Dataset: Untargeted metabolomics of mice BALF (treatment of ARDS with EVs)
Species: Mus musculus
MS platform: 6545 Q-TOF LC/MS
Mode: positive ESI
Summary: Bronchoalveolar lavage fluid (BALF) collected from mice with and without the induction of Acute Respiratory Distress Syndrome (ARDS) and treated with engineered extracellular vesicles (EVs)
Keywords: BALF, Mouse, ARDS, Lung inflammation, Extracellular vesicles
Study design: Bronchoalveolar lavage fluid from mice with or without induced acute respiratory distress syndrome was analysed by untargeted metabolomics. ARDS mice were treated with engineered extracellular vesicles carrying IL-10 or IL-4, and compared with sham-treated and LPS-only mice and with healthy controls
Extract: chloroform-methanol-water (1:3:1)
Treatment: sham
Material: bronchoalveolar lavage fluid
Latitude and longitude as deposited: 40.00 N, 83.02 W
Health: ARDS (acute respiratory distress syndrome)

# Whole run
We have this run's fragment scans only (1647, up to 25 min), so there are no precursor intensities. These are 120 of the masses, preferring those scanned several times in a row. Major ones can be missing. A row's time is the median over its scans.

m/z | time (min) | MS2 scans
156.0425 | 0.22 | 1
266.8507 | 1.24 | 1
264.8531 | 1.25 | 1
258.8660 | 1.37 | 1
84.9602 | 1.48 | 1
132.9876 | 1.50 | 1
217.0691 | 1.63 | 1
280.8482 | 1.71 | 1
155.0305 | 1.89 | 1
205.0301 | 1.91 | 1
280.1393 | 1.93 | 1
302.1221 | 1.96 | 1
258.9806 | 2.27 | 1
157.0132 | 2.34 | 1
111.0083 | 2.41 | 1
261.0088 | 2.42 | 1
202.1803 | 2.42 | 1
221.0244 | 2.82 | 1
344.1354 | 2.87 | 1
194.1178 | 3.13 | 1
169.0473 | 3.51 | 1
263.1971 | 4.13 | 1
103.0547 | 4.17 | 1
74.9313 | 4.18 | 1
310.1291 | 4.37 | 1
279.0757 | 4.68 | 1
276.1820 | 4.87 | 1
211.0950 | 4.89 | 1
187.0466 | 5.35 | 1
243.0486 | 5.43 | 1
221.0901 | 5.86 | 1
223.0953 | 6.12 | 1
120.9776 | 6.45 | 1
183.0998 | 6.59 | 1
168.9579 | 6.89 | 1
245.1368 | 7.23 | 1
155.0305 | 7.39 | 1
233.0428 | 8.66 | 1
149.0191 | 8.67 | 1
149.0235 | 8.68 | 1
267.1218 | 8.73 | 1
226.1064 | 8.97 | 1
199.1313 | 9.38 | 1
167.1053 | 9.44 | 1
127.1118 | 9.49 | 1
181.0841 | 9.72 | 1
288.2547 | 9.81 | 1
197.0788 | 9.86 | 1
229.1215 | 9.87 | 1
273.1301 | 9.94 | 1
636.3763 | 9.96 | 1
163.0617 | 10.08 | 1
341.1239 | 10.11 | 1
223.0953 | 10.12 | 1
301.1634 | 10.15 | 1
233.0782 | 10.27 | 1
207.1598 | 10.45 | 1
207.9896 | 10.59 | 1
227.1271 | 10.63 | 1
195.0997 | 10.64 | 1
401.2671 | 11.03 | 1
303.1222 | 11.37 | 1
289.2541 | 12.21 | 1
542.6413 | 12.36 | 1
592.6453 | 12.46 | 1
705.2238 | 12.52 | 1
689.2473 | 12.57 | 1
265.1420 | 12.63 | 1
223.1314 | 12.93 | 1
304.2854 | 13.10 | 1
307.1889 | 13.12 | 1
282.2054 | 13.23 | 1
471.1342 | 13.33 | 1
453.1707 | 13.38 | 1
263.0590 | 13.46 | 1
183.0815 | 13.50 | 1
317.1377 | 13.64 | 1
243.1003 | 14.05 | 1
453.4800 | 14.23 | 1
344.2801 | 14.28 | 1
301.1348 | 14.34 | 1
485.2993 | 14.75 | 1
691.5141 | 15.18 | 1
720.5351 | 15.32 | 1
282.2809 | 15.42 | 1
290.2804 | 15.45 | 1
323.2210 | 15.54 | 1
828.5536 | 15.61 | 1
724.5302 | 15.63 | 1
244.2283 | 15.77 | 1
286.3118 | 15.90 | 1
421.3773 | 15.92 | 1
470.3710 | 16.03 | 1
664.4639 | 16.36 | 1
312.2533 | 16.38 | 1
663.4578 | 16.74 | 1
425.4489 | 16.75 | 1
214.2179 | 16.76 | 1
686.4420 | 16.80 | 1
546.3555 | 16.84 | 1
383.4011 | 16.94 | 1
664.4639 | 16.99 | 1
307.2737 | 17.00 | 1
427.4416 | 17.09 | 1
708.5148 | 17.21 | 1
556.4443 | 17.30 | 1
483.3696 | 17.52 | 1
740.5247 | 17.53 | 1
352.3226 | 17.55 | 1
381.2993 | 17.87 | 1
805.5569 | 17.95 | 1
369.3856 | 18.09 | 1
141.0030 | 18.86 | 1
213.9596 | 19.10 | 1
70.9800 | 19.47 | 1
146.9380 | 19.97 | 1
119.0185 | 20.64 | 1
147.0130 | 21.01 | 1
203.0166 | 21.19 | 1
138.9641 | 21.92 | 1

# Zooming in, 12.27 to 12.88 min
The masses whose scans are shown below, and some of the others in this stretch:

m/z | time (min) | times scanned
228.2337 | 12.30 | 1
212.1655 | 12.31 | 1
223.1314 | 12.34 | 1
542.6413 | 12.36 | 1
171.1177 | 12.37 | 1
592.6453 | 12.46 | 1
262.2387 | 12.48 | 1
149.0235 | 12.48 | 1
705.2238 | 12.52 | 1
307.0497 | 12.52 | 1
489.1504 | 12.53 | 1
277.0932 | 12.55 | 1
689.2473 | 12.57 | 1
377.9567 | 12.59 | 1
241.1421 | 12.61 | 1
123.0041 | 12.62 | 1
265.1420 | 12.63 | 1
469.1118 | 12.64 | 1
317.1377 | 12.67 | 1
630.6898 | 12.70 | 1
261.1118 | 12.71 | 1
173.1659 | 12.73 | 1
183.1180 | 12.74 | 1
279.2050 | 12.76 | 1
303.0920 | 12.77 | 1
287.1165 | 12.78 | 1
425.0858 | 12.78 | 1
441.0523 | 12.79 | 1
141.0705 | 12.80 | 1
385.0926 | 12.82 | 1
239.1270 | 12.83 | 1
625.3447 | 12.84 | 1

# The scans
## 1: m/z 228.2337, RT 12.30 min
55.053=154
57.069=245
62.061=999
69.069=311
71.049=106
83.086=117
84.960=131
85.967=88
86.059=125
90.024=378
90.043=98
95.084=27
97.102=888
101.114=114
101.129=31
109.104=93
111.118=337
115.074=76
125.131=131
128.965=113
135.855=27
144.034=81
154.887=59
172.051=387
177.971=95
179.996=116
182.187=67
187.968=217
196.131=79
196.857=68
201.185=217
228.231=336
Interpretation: Likely formula C14H29NO ([M+H]+, ion C14H30NO+). Estimated probability 0.86.
Fragment ions:
- 62.061: C2H8NO+
- 69.069: C5H9+
- 71.049: C4H7O+
- 83.086: C6H11+
- 86.059: C4H8NO+
- 97.102: C7H13+
- 111.118: C8H15+
- 228.231: C14H30NO+ (precursor)

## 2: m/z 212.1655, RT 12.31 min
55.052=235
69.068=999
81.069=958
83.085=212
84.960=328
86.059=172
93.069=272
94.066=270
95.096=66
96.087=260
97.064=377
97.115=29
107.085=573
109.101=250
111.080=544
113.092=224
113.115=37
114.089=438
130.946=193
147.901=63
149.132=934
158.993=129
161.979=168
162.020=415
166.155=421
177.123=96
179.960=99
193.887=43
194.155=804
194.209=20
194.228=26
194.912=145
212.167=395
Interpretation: Likely formula C12H21NO2 ([M+H]+, ion C12H22NO2+).

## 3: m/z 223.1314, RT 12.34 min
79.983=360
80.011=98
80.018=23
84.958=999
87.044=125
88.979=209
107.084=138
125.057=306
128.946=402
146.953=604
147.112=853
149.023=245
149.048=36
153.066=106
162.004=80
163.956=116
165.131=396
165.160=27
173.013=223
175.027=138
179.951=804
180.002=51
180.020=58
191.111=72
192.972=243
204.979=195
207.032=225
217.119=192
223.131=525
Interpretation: No annotation.

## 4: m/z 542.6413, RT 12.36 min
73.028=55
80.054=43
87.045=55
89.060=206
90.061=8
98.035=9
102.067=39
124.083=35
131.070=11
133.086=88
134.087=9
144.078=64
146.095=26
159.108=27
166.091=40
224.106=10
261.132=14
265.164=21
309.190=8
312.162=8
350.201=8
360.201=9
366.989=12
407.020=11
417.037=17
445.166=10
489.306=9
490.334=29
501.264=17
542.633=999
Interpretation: No confident match or formula.

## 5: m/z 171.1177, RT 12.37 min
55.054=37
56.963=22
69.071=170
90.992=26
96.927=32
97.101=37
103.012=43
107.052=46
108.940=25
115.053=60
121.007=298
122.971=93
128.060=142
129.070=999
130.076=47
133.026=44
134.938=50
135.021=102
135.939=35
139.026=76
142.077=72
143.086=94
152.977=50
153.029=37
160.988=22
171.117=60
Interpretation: Tentative composition C13H15+. This scan alone may not settle the call. Estimated probability 0.78.
Fragment ions:
- 129.070: C10H9+ (loss of C3H6)
- 143.086: C11H11+ (loss of C2H4)
- 171.117: C13H15+ (precursor)

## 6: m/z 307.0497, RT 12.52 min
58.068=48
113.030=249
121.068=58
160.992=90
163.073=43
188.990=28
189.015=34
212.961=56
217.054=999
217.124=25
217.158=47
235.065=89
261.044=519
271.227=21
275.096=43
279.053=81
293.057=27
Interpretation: Precursor loses CH2O2 to 261.044. Tentative formulas, best first: C11H15O8S+, score 0.32; C12H11N4O4S+, score 0.11.

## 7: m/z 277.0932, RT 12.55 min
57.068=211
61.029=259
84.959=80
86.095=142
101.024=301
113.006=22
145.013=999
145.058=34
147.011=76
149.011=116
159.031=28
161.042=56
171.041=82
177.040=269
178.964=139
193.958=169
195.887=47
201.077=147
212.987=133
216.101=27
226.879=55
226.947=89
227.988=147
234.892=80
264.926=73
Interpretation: Not annotated.

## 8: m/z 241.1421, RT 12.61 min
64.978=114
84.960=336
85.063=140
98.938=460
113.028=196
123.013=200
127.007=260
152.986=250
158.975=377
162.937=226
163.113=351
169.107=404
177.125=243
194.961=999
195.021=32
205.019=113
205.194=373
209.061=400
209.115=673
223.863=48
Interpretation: Precursor loses CH4O to 209.115, CH2O2 + H2O to 177.125.

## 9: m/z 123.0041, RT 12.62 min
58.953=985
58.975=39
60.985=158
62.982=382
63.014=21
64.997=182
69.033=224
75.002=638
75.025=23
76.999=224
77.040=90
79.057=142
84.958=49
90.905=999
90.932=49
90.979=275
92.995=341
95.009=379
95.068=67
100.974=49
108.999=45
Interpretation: Precursor loses CO to 95.009, CH2O2 to 76.999, CH4S to 75.002, C2H4O2 to 62.982.

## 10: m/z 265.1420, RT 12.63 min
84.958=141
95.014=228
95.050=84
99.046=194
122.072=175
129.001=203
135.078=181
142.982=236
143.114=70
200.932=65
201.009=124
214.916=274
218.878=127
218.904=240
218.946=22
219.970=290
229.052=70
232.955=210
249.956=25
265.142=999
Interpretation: No confident match or formula.

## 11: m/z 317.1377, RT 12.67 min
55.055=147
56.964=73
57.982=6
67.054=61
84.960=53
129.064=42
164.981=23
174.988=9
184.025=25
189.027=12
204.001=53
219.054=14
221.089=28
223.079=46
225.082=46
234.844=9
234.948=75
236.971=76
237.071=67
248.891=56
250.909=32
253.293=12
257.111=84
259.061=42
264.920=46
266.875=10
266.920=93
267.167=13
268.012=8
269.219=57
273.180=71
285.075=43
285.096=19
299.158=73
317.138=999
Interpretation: Tentative composition C16H22NaO5+.

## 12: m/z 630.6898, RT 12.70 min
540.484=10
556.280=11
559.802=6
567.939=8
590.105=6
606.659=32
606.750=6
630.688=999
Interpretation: Likely inorganic or metal-containing ion. Estimated probability 0.65.

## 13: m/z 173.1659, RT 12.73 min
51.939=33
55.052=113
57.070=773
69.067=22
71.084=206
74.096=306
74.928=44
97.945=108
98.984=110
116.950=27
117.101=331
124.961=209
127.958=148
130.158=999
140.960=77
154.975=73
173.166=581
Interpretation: Tentative composition C9H21N2O+. This spectrum alone may not be enough to confirm it.

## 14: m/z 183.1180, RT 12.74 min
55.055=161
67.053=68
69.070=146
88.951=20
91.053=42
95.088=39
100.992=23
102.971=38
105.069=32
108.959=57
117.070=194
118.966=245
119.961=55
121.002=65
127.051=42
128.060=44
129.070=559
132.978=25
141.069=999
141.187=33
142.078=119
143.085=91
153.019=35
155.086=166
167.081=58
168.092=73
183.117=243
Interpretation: Ion formula C14H15+; adduct and structure open. Estimated probability 1.00.
Fragment ions:
- 55.055: C4H7+
- 69.070: C5H9+
- 117.070: C9H9+ (loss of C5H6)
- 129.070: C10H9+ (loss of C4H6)
- 141.069: C11H9+ (loss of C3H6)
- 142.078: C11H10+•
- 143.085: C11H11+ (loss of C3H4)
- 155.086: C12H11+ (loss of C2H4)
- 183.117: C14H15+ (precursor)

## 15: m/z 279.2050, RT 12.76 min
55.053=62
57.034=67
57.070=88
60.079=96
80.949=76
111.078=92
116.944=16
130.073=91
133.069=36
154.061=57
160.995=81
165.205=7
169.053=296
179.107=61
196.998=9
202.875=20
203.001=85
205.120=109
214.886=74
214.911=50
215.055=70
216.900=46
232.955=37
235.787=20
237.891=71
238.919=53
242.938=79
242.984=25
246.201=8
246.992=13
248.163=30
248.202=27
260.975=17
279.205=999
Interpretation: Precursor loses CH5N to 248.163.

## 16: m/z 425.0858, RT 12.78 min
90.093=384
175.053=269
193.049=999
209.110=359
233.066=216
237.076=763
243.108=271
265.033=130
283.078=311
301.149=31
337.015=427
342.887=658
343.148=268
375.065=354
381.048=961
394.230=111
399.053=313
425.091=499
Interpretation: Ion formula C20H18NaO9+; adduct and structure open. Another ion of the same compound would help confirm this.

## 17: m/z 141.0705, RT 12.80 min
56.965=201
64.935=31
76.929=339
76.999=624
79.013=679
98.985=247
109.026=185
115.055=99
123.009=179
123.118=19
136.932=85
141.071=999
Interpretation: Ion formula C11H9+; adduct and structure open. Possibly formed in the source. Some main peaks are unassigned, so the spectrum may be mixed.

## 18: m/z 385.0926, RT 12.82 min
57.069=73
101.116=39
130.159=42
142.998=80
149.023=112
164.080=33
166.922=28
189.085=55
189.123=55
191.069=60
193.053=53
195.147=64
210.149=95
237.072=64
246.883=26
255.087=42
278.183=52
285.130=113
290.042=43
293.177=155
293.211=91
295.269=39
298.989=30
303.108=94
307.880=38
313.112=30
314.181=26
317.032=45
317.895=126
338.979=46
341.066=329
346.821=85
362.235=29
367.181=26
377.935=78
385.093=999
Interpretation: Not annotated.

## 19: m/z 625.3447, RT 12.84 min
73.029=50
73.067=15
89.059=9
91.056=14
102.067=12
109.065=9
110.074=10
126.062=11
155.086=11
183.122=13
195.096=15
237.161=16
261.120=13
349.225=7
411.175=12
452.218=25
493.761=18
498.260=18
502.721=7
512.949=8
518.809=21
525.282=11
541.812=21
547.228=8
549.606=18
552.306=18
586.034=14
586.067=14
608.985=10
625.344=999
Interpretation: Unassigned.

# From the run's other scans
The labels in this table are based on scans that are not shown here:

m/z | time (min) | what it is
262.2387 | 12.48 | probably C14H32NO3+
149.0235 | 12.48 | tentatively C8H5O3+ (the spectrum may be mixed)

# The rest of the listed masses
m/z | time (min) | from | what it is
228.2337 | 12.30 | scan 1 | probably C14H29NO [M+H]+
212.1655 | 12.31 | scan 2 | probably C12H21NO2 [M+H]+
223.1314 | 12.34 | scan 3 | unknown
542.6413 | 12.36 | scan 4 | unknown
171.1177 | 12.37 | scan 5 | tentatively C13H15+
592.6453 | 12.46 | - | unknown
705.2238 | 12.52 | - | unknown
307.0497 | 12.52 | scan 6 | unknown
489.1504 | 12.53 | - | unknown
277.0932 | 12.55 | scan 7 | unknown
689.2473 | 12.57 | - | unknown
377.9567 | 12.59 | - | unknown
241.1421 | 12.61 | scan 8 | unknown
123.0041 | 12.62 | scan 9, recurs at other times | unknown (perhaps background, or a peak's tail)
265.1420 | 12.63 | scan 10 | unknown
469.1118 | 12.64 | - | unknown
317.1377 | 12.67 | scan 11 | tentatively C16H22NaO5+
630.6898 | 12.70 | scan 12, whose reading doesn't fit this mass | unknown
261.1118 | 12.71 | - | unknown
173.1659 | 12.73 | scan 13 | tentatively C9H21N2O+
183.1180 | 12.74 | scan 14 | C14H15+
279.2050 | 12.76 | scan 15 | unknown
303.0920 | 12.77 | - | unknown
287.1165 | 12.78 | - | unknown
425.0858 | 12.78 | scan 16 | probably C20H18NaO9+
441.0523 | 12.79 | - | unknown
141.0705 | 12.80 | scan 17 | probably C11H9+ (the spectrum may be mixed)
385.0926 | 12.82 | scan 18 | unknown
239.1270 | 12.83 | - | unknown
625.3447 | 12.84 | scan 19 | unknown